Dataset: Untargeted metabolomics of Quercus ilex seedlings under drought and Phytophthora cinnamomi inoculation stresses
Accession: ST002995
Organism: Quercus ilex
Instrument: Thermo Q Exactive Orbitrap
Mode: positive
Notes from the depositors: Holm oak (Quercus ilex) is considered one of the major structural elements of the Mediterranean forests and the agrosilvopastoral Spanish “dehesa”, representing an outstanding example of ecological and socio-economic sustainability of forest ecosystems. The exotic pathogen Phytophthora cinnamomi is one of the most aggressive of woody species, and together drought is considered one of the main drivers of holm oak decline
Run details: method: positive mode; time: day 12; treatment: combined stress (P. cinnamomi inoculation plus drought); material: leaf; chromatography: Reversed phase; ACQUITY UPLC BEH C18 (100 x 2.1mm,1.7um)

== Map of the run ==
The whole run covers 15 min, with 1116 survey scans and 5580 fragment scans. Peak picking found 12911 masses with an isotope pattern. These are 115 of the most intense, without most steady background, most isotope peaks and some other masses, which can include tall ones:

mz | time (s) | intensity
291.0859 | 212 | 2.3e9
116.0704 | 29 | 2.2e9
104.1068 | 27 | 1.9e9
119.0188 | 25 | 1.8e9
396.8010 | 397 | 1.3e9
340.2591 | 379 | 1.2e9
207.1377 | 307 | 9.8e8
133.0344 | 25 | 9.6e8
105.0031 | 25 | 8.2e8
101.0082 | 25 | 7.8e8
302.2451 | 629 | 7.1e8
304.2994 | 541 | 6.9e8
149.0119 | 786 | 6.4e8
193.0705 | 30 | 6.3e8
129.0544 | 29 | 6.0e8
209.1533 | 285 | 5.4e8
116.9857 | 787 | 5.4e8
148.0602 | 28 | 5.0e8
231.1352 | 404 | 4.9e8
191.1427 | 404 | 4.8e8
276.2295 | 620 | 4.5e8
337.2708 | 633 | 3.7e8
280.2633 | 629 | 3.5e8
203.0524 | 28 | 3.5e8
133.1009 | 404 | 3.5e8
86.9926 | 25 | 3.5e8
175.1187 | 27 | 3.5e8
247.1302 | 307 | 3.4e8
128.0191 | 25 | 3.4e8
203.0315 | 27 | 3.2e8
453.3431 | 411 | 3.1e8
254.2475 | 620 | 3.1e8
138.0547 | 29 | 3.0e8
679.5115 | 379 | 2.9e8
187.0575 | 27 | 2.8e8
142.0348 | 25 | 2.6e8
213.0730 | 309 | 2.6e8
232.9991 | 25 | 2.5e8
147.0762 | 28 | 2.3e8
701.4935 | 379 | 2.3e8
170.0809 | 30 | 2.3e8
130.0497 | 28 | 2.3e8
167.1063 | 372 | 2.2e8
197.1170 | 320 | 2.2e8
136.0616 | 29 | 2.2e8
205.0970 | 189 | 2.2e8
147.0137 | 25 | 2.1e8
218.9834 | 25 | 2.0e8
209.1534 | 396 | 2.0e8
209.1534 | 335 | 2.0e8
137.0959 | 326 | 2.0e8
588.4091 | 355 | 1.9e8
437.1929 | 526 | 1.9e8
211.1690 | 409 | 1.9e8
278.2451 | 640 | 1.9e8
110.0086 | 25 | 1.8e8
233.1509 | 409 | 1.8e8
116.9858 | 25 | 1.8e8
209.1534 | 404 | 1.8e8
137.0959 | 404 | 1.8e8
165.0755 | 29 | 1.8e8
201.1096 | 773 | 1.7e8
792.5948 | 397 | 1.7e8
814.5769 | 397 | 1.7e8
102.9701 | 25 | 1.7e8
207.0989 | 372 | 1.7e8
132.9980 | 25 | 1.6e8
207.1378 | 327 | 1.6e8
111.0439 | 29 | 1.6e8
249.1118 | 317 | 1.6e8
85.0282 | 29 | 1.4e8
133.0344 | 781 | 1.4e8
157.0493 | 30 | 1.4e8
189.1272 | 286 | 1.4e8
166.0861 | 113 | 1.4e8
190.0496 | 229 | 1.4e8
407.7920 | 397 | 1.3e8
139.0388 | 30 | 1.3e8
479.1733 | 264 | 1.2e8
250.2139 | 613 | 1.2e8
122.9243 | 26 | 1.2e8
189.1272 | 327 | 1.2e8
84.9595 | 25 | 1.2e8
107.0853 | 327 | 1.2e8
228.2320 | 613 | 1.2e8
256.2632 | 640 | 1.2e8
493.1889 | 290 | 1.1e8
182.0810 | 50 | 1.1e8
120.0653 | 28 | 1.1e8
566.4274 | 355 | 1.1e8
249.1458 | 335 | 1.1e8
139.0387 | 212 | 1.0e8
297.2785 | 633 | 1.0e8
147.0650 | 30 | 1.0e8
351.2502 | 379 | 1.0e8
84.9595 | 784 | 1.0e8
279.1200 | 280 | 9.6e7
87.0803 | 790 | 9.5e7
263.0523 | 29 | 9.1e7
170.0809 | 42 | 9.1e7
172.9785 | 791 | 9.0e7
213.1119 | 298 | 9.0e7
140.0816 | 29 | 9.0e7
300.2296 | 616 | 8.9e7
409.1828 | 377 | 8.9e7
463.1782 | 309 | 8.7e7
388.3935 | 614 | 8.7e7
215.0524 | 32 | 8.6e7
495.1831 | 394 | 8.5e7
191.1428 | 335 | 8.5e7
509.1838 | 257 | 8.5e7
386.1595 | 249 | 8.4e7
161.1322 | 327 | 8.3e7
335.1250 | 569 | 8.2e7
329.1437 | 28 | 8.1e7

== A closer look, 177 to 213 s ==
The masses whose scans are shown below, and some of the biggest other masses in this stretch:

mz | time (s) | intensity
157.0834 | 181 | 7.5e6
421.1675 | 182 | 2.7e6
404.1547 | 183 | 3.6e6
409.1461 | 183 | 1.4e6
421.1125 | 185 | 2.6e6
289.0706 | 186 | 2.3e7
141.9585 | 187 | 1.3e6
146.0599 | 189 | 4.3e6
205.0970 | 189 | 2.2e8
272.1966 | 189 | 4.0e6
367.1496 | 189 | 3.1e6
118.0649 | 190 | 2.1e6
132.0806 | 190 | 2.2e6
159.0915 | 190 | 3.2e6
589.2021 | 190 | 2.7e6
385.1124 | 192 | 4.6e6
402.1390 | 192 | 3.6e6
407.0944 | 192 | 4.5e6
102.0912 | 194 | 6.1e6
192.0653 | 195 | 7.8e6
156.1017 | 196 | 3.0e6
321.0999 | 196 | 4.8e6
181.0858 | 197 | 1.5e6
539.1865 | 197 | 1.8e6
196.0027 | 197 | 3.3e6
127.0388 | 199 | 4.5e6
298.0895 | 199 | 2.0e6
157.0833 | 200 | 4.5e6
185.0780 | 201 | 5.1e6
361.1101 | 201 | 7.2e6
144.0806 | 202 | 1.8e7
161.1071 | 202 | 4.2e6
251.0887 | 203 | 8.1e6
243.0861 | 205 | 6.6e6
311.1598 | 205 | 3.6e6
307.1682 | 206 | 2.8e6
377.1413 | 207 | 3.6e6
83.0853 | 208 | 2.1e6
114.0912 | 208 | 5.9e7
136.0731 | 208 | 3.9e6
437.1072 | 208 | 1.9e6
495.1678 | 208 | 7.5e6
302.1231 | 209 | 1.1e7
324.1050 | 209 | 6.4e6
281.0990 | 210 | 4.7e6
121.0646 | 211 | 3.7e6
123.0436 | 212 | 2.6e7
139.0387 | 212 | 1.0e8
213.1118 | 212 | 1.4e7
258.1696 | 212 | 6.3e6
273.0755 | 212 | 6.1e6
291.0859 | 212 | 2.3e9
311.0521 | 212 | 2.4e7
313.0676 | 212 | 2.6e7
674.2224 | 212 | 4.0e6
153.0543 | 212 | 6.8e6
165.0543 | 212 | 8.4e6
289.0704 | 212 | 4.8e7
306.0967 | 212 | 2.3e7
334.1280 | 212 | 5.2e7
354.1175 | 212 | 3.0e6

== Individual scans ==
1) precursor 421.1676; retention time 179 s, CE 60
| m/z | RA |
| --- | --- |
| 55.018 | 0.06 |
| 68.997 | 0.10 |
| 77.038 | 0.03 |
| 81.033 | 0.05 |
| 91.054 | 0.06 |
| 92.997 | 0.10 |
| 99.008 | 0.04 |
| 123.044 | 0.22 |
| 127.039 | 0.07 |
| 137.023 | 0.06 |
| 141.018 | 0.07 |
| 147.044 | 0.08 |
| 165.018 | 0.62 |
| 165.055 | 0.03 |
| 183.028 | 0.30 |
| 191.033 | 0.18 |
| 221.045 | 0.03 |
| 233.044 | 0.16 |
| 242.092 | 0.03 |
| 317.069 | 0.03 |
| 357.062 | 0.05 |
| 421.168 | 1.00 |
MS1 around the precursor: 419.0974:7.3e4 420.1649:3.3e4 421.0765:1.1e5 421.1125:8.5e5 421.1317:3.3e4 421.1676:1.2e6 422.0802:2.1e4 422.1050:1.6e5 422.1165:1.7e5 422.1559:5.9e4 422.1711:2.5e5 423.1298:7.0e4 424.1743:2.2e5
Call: Small ions: 141.018 C6H5O4+, 127.039 C6H7O3+, 123.044 C7H7O2+, 99.008 C4H3O3+, 91.054 C7H7+, 81.033 C5H5O+, 55.018 C3H3O+. Formula candidates: C16H30NaO11+, score 0.47; C22H29O6S+, score 0.37. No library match.

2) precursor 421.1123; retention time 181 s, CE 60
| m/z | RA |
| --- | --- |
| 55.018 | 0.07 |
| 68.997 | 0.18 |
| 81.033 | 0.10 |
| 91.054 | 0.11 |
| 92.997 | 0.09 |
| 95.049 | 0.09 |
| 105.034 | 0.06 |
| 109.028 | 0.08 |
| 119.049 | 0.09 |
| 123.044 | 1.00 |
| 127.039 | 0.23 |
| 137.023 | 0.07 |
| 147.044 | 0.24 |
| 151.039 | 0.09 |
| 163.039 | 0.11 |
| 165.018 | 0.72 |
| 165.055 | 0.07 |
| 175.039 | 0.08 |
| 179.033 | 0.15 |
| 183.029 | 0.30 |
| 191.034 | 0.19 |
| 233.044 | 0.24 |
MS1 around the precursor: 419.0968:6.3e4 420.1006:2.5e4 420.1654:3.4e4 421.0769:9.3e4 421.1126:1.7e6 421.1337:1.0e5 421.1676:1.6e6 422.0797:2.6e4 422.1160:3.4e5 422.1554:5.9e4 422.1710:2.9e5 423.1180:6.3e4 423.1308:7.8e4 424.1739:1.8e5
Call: C20H21O10+; most likely C20H20O10 as [M+H]+. No structure assigned. The spectrum may be mixed.
Fragment ions: 55.018 = C3H3O+ | 68.997 = C3HO2+ | 81.033 = C5H5O+ | 91.054 = C7H7+ | 95.049 = C6H7O+ | 105.034 = C7H5O+ | 109.028 = C6H5O2+ | 119.049 = C8H7O+ | 123.044 = C7H7O2+ | 127.039 = C6H7O3+ | 137.023 = C7H5O3+ | 147.044 = C9H7O2+ | 151.039 = C8H7O3+ | 163.039 = C9H7O3+ | 165.018 = C8H5O4+ | 165.055 = C9H9O3+ | 175.039 = C10H7O3+ | 179.033 = C9H7O4+ | 183.029 = C8H7O5+ | 191.034 = C10H7O4+ | 233.044 = C12H9O5+ loss of C8H12O5

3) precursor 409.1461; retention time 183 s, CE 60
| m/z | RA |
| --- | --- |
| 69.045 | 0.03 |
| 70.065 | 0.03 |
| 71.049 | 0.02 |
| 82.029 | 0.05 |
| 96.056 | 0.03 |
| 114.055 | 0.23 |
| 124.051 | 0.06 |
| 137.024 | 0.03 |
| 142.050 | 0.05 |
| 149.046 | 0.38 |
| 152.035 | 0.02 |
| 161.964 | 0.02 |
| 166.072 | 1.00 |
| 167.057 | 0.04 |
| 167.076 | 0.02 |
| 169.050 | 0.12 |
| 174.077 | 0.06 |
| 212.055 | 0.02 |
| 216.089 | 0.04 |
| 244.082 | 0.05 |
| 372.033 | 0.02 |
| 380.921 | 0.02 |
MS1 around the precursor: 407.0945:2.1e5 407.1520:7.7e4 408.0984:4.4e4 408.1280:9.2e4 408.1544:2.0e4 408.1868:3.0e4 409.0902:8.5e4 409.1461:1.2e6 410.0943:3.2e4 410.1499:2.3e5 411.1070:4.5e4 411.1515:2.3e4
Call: Small ions: 174.077 C8H8N5+, 169.050 C8H9O4+, 166.072 C6H8N5O+, 149.046 C6H5N4O+, 124.051 C5H6N3O+, 114.055 C5H8NO2+, 82.029 C4H4NO+. Formula candidates: C16H21N6O7+, score 0.33. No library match.

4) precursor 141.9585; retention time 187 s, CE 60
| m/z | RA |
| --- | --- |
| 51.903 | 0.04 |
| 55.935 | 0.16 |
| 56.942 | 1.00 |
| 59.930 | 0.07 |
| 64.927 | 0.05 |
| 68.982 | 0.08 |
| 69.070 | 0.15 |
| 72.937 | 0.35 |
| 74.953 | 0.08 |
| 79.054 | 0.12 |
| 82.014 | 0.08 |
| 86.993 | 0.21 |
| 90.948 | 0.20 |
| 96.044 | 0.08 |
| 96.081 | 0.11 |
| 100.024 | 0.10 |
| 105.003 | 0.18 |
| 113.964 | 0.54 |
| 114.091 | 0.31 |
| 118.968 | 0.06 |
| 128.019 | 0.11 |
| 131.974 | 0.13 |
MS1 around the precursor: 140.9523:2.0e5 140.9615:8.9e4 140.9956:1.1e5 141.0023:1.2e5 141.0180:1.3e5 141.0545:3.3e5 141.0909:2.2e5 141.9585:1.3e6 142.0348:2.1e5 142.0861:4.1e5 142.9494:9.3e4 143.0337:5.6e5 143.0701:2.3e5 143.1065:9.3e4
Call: Likely inorganic or metal-containing ion.

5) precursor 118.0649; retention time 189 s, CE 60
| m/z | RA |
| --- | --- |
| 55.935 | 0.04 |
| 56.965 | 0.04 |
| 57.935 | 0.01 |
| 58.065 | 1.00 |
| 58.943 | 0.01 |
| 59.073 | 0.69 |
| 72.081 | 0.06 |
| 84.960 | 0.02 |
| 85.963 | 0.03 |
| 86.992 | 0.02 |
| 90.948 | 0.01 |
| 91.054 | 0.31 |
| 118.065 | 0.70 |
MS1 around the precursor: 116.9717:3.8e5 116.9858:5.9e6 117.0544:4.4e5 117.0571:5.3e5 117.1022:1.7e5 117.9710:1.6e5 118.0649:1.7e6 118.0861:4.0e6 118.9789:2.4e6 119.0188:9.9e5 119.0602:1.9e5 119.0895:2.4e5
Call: Ion formula C8H8N+; adduct and structure open. The spectrum may be mixed.

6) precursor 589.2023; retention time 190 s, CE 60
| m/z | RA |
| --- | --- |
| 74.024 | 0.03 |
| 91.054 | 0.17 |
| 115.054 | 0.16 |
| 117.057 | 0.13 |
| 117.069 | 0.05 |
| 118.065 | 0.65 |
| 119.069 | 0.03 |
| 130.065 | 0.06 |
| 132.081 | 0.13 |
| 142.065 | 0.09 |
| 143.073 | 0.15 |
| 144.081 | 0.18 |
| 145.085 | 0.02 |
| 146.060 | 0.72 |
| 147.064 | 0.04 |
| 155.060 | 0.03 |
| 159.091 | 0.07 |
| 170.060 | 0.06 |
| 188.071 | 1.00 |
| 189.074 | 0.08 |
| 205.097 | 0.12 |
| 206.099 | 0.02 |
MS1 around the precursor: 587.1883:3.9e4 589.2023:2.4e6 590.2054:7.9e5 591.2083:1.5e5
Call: Small ions: 159.091 C10H11N2+, 144.081 C10H10N+, 142.065 C10H8N+, 132.081 C9H10N+, 130.065 C9H8N+, 118.065 C8H8N+, 117.069 C9H9+, 115.054 C9H7+, 91.054 C7H7+. Formula candidates: C28H33N2O12+, score 0.44. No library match.

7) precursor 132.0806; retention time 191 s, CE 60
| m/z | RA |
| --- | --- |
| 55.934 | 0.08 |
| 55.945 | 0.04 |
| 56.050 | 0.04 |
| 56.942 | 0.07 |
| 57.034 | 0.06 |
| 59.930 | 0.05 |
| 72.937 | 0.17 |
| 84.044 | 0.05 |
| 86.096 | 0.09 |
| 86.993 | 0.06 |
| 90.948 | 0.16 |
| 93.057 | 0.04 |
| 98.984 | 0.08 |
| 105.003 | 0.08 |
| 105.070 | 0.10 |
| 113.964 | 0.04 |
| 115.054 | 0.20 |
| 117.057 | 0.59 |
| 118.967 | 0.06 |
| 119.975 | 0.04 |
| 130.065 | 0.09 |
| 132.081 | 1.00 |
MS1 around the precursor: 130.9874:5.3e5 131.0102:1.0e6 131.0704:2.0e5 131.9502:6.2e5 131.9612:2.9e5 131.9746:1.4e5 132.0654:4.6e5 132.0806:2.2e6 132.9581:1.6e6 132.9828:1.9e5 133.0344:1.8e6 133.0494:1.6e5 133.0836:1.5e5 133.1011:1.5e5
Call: Ion formula C9H10N+; adduct and structure open.

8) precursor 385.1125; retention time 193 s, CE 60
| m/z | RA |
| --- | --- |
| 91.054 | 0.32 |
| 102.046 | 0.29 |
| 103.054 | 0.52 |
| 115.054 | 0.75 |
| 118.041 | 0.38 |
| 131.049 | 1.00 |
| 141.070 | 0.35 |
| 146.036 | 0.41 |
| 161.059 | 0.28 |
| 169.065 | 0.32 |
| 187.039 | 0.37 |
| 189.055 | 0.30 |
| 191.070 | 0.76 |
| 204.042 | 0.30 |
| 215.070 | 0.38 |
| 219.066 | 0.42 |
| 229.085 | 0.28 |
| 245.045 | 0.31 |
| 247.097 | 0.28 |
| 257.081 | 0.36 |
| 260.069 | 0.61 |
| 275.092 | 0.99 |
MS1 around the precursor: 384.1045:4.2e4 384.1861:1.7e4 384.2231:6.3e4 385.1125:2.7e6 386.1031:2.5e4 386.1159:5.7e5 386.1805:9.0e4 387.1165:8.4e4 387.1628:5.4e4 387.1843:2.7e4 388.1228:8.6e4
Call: Best ion formula, uncertain: C17H21O10+.
Fragment ions: 91.054 = C7H7+ | 102.046 = C8H6+• | 103.054 = C8H7+ | 115.054 = C9H7+ | 118.041 = C8H6O+• | 131.049 = C9H7O+ | 141.070 = C11H9+ | 146.036 = C9H6O2+• | 161.059 = C10H9O2+ | 169.065 = C12H9O+ | 187.039 = C11H7O3+ loss of C6H14O7 | 189.055 = C11H9O3+ loss of C6H12O7 | 191.070 = C11H11O3+ loss of C6H10O7 | 204.042 = C11H8O4+• | 215.070 = C13H11O3+ loss of C4H10O7 | 219.066 = C12H11O4+ loss of C5H10O6 | 229.085 = C14H13O3+ loss of C3H8O7 | 247.097 = C14H15O4+ loss of C3H6O6 | 257.081 = C15H13O4+ | 260.069 = C14H12O5+• | 275.092 = C15H15O5+ loss of C2H6O5

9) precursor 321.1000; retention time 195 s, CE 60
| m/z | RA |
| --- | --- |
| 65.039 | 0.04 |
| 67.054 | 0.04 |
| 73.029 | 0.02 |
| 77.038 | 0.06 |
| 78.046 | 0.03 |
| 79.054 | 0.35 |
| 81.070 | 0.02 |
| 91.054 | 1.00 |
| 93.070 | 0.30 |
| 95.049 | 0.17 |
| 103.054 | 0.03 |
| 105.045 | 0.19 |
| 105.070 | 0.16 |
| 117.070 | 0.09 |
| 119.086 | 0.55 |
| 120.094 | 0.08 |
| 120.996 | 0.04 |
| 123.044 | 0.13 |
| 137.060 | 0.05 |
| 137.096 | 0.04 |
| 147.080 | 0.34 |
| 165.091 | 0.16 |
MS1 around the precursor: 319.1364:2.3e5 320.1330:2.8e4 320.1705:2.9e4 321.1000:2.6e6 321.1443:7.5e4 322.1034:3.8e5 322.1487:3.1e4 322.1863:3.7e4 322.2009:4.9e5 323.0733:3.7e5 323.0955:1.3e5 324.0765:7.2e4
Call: Small ions: 165.091 C10H13O2+, 123.044 C7H7O2+, 119.086 C9H11+, 117.070 C9H9+, 105.070 C8H9+, 105.045 C6H5N2+, 95.049 C6H7O+, 93.070 C7H9+, 91.054 C7H7+, 79.054 C6H7+, 77.038 C6H5+. No formula scored well. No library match.

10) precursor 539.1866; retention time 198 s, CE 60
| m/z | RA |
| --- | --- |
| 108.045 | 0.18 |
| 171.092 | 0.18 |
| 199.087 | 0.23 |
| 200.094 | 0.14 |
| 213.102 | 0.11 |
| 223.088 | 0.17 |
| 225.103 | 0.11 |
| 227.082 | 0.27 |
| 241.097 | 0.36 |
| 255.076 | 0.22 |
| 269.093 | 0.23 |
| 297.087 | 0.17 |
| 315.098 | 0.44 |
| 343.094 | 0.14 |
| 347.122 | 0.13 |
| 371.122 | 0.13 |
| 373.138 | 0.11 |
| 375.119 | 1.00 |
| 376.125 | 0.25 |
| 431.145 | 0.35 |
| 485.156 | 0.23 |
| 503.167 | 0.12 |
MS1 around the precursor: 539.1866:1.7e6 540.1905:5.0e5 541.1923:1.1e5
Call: Best ion formula, uncertain: C24H31N2O12+.
Fragment ions: 108.045 = C6H6NO+ | 171.092 = C11H11N2+ | 199.087 = C12H11N2O+ | 200.094 = C12H12N2O+• | 213.102 = C13H13N2O+ | 225.103 = C14H13N2O+ | 227.082 = C13H11N2O2+ | 241.097 = C14H13N2O2+ | 255.076 = C14H11N2O3+ | 269.093 = C15H13N2O3+ | 297.087 = C16H13N2O4+ | 315.098 = C16H15N2O5+ | 375.119 = C18H19N2O7+ loss of C6H12O5 | 376.125 = C18H20N2O7+• | 431.145 = C21H23N2O8+ loss of C3H8O4 | 485.156 = C24H25N2O9+ loss of 3 H2O

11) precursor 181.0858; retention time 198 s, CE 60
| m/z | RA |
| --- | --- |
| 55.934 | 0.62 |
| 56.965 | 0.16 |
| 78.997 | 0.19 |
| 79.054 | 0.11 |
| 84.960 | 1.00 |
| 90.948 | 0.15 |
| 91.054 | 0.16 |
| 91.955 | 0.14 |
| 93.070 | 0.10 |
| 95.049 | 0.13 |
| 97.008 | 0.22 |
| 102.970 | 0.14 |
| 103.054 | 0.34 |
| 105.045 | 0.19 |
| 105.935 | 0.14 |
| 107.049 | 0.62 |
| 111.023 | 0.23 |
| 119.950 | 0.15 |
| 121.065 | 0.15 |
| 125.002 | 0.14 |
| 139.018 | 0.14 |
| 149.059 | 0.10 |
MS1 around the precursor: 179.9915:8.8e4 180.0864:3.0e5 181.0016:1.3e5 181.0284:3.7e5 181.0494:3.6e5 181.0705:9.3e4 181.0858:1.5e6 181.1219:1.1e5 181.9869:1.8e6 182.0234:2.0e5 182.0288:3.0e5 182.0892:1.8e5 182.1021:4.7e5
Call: Best ion formula, uncertain: C10H13O3+. Much of the strong signal is not assigned to this ion.

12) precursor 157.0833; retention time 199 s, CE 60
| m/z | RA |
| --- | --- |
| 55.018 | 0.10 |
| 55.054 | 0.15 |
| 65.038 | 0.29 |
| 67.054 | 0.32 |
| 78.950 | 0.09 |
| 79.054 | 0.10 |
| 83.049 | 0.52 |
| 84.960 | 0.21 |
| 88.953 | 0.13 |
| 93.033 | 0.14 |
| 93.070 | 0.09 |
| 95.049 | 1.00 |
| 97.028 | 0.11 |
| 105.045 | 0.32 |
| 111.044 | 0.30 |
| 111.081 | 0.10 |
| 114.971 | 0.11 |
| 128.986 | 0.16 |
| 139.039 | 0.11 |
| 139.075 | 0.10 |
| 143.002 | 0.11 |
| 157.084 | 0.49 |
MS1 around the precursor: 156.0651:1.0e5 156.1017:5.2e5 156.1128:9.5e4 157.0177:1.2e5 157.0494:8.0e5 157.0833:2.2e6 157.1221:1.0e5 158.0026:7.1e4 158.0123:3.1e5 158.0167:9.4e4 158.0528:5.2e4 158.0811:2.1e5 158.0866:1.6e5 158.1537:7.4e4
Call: Small ions: 111.044 C6H7O2+, 97.028 C5H5O2+, 83.049 C5H7O+. No formula scored well. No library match.

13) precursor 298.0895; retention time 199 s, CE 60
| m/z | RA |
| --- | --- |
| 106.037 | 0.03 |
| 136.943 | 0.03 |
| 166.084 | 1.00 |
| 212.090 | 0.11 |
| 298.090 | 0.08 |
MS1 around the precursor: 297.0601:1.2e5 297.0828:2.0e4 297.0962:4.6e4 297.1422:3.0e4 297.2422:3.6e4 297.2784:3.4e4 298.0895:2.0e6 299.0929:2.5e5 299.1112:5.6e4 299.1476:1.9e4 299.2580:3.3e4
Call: Best ion formula, uncertain: C11H17NNaO7+.
Fragment ions: 166.084 = C7H13NNaO2+ loss of C4H4O5 | 212.090 = C8H15NNaO4+ loss of C3H2O3 | 298.090 = C11H17NNaO7+ precursor

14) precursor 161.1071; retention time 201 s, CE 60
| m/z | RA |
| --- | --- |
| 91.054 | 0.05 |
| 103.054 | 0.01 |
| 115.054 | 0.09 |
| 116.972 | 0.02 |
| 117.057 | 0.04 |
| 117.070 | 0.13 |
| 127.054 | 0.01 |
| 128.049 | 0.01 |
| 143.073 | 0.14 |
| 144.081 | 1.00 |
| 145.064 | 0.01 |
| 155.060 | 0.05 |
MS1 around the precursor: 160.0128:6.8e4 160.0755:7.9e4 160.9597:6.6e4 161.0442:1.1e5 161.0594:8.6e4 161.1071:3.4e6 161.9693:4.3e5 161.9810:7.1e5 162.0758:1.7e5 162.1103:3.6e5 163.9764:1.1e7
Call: Likely Tryptamine, NCCc1c[nH]c2ccccc12 (C10H12N2, [M+H]+).
Ranked candidates for C10H12N2 [M+H]+: Tryptamine, NCCc1c[nH]c2ccccc12 (82%) | none of these (18%)
Fragment ions: 91.054 = C7H7+ loss of C3H6N2 | 115.054 = C9H7+ loss of CH6N2 | 117.070 = C9H9+ loss of CH4N2 | 143.073 = C10H9N+• | 144.081 = C10H10N+ loss of NH3

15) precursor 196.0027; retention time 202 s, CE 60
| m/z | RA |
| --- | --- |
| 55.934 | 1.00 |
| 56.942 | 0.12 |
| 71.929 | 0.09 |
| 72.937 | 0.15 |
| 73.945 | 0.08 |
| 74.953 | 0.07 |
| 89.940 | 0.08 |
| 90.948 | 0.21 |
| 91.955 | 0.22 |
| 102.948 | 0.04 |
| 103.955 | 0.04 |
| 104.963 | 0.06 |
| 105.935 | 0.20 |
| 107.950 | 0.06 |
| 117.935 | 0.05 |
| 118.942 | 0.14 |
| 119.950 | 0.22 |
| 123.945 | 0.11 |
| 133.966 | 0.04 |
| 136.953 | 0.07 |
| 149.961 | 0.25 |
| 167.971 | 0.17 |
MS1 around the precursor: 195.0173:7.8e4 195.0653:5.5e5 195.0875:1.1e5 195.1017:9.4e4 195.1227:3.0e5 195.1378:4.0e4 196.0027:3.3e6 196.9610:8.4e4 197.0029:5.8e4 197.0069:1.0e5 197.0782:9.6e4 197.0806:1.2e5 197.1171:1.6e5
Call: Likely inorganic or metal-containing ion.

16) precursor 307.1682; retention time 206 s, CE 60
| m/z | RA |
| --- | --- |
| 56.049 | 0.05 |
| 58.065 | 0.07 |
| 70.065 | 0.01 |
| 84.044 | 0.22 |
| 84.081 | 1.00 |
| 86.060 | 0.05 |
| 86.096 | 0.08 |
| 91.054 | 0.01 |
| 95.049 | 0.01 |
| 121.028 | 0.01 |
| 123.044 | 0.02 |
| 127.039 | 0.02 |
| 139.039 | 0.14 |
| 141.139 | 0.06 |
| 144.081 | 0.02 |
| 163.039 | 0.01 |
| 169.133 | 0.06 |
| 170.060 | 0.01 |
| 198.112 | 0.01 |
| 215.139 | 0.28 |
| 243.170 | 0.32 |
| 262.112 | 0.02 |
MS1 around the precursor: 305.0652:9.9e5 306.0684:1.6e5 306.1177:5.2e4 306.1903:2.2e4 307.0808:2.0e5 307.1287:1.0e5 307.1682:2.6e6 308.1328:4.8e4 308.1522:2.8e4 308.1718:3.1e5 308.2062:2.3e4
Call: Formula candidates: C13H27N2O4S+, score 0.72. Top candidate: [M+H]+ of C13H26N2O4S. If C13H27N2O4S+: fragment formulas: 243.170 C12H23N2O3+, 215.139 C10H19N2O3+, 169.133 C9H17N2O+, 141.139 C8H17N2+, 139.039 C7H7O3+, 86.096 C5H12N+, 86.060 C4H8NO+, 84.081 C5H10N+, 84.044 C4H6NO+, 58.065 C3H8N+, 56.049 C3H6N+. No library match.

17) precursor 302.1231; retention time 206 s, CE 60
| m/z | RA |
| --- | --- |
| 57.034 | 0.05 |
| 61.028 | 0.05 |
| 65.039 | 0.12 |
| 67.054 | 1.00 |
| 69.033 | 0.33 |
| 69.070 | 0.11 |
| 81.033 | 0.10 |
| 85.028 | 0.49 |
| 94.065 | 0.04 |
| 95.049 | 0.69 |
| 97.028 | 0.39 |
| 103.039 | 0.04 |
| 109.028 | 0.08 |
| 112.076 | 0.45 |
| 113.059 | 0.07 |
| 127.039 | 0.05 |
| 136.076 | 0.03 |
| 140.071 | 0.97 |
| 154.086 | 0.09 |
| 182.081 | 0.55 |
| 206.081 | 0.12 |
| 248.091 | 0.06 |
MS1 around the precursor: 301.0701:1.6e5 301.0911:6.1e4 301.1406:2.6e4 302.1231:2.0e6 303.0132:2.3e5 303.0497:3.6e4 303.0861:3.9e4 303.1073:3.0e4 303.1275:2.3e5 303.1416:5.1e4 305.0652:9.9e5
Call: Ion formula C13H20NO7+; adduct and structure open.
Fragment ions: 57.034 = C3H5O+ | 61.028 = C2H5O2+ | 65.039 = C5H5+ | 67.054 = C5H7+ | 69.033 = C4H5O+ | 69.070 = C5H9+ | 81.033 = C5H5O+ | 85.028 = C4H5O2+ | 94.065 = C6H8N+ | 95.049 = C6H7O+ | 97.028 = C5H5O2+ | 103.039 = C4H7O3+ loss of C9H13NO4 | 109.028 = C6H5O2+ loss of C7H15NO5 | 112.076 = C6H10NO+ loss of C7H10O6 | 113.059 = C6H9O2+ loss of C7H11NO5 | 127.039 = C6H7O3+ loss of C7H13NO4 | 140.071 = C7H10NO2+ loss of C6H10O5 | 154.086 = C8H12NO2+ loss of C5H8O5 | 182.081 = C9H12NO3+ loss of C4H8O4 | 206.081 = C11H12NO3+ | 248.091 = C13H14NO4+ loss of 3 H2O

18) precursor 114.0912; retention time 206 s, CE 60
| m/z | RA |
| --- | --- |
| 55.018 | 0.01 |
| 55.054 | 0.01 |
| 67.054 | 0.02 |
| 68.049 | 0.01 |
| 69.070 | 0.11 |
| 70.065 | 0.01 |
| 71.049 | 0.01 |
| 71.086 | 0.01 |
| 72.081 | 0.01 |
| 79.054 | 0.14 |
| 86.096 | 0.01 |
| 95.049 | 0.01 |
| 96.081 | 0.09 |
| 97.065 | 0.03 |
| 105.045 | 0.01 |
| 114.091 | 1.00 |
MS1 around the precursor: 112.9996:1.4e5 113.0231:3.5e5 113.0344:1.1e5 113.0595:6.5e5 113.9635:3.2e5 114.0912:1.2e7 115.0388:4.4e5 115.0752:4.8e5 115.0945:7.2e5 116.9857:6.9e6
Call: Ion formula C6H12NO+; adduct and structure open.
Fragment ions: 55.018 = C3H3O+ loss of C3H9N | 55.054 = C4H7+ loss of C2H5NO | 67.054 = C5H7+ loss of CH5NO | 68.049 = C4H6N+ loss of C2H6O | 69.070 = C5H9+ loss of CH3NO | 70.065 = C4H8N+ loss of C2H4O | 71.049 = C4H7O+ loss of C2H5N | 71.086 = C5H11+ loss of HNCO | 72.081 = C4H10N+ loss of C2H2O | 79.054 = C6H7+ loss of H2O + NH3 | 86.096 = C5H12N+ loss of CO | 96.081 = C6H10N+ loss of H2O | 97.065 = C6H9O+ loss of NH3 | 114.091 = C6H12NO+ precursor

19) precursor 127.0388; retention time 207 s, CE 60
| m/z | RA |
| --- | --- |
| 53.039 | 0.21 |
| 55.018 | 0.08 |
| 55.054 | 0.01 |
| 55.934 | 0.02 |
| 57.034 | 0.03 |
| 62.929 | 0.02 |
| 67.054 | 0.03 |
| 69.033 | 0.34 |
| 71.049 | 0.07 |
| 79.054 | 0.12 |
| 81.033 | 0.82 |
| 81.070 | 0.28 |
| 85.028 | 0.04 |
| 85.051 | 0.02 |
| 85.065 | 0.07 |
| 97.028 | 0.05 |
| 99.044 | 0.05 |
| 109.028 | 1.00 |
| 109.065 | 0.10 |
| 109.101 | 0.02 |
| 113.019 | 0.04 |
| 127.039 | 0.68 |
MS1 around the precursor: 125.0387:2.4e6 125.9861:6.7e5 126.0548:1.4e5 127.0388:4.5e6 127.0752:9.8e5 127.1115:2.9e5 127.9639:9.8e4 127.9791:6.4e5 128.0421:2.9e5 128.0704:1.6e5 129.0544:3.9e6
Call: Ion formula C6H7O3+; adduct and structure open.
Fragment ions: 53.039 = C4H5+ loss of C2H2O3 | 55.018 = C3H3O+ loss of C3H4O2 | 69.033 = C4H5O+ loss of C2H2O2 | 71.049 = C4H7O+ loss of C2O2 | 81.033 = C5H5O+ loss of CH2O2 | 85.028 = C4H5O2+ loss of C2H2O | 97.028 = C5H5O2+ loss of CH2O | 99.044 = C5H7O2+ loss of CO | 109.028 = C6H5O2+ loss of H2O | 127.039 = C6H7O3+ precursor

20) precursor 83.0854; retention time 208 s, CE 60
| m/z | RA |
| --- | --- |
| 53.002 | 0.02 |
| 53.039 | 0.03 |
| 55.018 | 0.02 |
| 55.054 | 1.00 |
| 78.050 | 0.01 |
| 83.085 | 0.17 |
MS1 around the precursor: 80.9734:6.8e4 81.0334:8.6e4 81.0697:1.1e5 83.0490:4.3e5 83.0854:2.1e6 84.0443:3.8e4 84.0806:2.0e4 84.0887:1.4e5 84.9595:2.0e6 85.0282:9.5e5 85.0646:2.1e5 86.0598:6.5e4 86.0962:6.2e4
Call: Ion formula C6H11+; adduct and structure open.
Fragment ions: 55.054 = C4H7+ loss of C2H4 | 83.085 = C6H11+ precursor

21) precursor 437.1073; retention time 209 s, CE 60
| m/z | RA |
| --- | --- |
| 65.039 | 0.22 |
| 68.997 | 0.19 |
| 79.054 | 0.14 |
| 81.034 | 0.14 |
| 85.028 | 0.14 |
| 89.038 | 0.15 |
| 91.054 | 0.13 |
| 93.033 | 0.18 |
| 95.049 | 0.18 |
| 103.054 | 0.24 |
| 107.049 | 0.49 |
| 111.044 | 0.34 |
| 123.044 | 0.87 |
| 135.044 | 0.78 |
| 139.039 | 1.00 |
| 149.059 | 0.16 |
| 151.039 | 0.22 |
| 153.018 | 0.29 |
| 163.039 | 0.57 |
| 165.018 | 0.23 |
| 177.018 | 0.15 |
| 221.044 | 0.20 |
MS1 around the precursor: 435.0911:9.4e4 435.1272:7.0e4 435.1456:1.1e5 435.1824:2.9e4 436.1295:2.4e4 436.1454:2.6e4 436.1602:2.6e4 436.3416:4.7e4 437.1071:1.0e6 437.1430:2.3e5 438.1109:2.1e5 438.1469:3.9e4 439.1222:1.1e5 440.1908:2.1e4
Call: C20H21O11+; most likely C20H20O11 as [M+H]+. No structure assigned.
Fragment ions: 65.039 = C5H5+ | 68.997 = C3HO2+ | 79.054 = C6H7+ | 81.034 = C5H5O+ | 85.028 = C4H5O2+ | 89.038 = C7H5+ | 91.054 = C7H7+ | 93.033 = C6H5O+ | 95.049 = C6H7O+ | 103.054 = C8H7+ | 107.049 = C7H7O+ | 111.044 = C6H7O2+ | 123.044 = C7H7O2+ | 135.044 = C8H7O2+ | 139.039 = C7H7O3+ | 149.059 = C9H9O2+ | 151.039 = C8H7O3+ | 153.018 = C7H5O4+ | 163.039 = C9H7O3+ | 165.018 = C8H5O4+ | 177.018 = C9H5O4+ | 221.044 = C11H9O5+

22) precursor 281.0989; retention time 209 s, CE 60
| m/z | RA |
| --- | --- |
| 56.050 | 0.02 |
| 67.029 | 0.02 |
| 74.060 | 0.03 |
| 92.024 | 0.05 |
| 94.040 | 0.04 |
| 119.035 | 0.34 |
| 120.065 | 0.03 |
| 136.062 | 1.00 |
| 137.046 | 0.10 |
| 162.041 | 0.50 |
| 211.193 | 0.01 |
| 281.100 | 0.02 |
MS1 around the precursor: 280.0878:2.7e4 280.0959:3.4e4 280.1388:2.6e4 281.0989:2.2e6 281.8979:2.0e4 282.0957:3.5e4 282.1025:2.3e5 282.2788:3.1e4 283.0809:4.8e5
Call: [M+H]+ of C10H12N6O4; best candidate, uncertain: 3-hydroxy-2-(7H-purin-6-ylcarbamoylamino)butanoic acid, CC(O)C(NC(=O)Nc1ncnc2nc[nH]c12)C(=O)O.
Ranked candidates for C10H12N6O4 [M+H]+: 3-hydroxy-2-(7H-purin-6-ylcarbamoylamino)butanoic acid, CC(O)C(NC(=O)Nc1ncnc2nc[nH]c12)C(=O)O (64%) | none of these (36%)
Fragment ions: 92.024 = C4H2N3+ loss of C6H11N3O4 | 94.040 = C4H4N3+ loss of C6H9N3O4 | 119.035 = C5H3N4+ loss of C5H10N2O4 | 136.062 = C5H6N5+ loss of C5H7NO4 | 137.046 = C5H5N4O+ loss of C5H8N2O3 | 162.041 = C6H4N5O+ loss of C4H9NO3 | 281.100 = C10H13N6O4+ precursor

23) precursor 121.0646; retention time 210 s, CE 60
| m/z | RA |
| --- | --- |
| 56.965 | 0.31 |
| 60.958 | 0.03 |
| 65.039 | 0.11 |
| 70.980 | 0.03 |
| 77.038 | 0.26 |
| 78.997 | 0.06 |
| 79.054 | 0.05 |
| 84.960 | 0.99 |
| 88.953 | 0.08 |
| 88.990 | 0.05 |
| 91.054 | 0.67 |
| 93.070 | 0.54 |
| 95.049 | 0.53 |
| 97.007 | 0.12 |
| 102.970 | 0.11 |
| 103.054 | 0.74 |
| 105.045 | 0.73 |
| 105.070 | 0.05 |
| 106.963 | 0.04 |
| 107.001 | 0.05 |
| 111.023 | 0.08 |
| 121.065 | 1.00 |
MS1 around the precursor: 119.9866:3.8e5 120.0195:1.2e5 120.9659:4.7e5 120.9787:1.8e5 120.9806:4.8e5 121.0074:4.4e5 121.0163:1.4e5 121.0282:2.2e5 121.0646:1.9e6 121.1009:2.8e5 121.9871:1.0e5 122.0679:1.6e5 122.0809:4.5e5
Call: Ion formula C8H9O+; adduct and structure open. The spectrum may be mixed.
Fragment ions: 65.039 = C5H5+ loss of C3H4O | 77.038 = C6H5+ loss of C2H4O | 79.054 = C6H7+ loss of C2H2O | 91.054 = C7H7+ loss of CH2O | 93.070 = C7H9+ loss of CO | 95.049 = C6H7O+ loss of C2H2 | 103.054 = C8H7+ loss of H2O | 121.065 = C8H9O+ precursor

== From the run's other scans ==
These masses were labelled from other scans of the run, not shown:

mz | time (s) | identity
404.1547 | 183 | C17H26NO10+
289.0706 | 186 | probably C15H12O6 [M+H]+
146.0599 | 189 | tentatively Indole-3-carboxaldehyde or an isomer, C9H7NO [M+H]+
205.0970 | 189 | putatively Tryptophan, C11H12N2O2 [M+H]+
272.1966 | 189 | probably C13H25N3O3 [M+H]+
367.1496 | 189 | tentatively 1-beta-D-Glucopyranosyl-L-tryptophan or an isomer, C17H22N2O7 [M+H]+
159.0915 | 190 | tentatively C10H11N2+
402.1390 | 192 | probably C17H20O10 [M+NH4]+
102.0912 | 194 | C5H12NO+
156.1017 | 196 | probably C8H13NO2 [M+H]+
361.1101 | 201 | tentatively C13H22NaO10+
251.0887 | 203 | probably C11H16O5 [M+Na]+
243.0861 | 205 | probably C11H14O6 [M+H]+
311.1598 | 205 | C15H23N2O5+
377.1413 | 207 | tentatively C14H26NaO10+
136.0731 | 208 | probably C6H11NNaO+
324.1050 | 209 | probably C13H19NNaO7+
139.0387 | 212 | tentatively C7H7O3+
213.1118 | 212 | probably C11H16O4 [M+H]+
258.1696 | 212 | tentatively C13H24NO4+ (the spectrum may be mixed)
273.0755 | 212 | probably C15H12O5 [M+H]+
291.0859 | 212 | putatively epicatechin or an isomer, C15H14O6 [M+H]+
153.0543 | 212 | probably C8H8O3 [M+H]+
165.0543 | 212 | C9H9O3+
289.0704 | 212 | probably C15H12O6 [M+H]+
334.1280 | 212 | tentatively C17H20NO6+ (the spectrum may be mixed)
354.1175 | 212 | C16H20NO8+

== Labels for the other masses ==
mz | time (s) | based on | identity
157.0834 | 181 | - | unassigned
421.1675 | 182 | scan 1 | unassigned
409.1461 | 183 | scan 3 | unassigned
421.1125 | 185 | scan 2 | probably C20H20O10 [M+H]+ (the spectrum may be mixed)
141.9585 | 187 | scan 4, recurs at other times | probably an inorganic or metal-containing ion (perhaps background, or a peak's tail)
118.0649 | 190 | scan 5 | probably C8H8N+ (the spectrum may be mixed)
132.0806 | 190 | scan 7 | probably C9H10N+
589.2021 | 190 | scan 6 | unassigned
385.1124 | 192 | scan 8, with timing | probably [M+H]+ of the molecule that gives 402.1390 (C17H20O10)
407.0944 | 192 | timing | probably [M+Na]+ of the molecule that gives 402.1390 (C17H20O10)
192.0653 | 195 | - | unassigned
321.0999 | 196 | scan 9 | unassigned
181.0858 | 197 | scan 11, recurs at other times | tentatively C10H13O3+ (the spectrum may be mixed) (perhaps background, or a peak's tail)
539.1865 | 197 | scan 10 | tentatively C24H31N2O12+
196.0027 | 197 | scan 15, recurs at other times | probably an inorganic or metal-containing ion (perhaps background, or a peak's tail)
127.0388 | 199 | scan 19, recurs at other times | C6H7O3+ (perhaps background, or a peak's tail)
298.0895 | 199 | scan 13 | tentatively C11H17NNaO7+
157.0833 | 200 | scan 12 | unassigned
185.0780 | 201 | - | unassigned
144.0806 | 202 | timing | probably [M+H-NH3]+ of the molecule that gives 161.1071 (likely Tryptamine)
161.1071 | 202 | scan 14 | likely Tryptamine, C10H12N2 [M+H]+
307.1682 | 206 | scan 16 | unassigned
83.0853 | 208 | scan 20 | C6H11+
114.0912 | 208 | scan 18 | C6H12NO+
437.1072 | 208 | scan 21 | probably C20H20O11 [M+H]+
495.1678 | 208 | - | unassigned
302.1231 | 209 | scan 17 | C13H20NO7+
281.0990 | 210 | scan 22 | tentatively 3-hydroxy-2-(7H-purin-6-ylcarbamoylamino)butanoic acid, C10H12N6O4 [M+H]+
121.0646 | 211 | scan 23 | C8H9O+ (the spectrum may be mixed)
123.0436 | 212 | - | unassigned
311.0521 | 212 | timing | probably [M+Na]+ of the molecule that gives 289.0704 (C15H12O6)
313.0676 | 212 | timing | probably [M+Na]+ of the molecule that gives 291.0859 (putatively epicatechin or an isomer)
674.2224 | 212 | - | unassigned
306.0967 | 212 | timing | probably [M+NH4]+ of the molecule that gives 289.0704 (C15H12O6)

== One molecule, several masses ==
- At 192 s, 3 masses probably come from one molecule, C17H20O10: 402.1390 [M+NH4]+, 385.1124 [M+H]+ and 407.0944 [M+Na]+.
- At 202 s, 2 masses probably come from one molecule, likely Tryptamine (C10H12N2): 161.1071 [M+H]+ and 144.0806 [M+H-NH3]+.
- At 212 s, 2 masses probably come from one molecule, putatively epicatechin or an isomer (C15H14O6): 291.0859 [M+H]+ and 313.0676 [M+Na]+.
- At 212 s, 3 masses probably come from one molecule, C15H12O6: 289.0704 [M+H]+, 311.0521 [M+Na]+ and 306.0967 [M+NH4]+.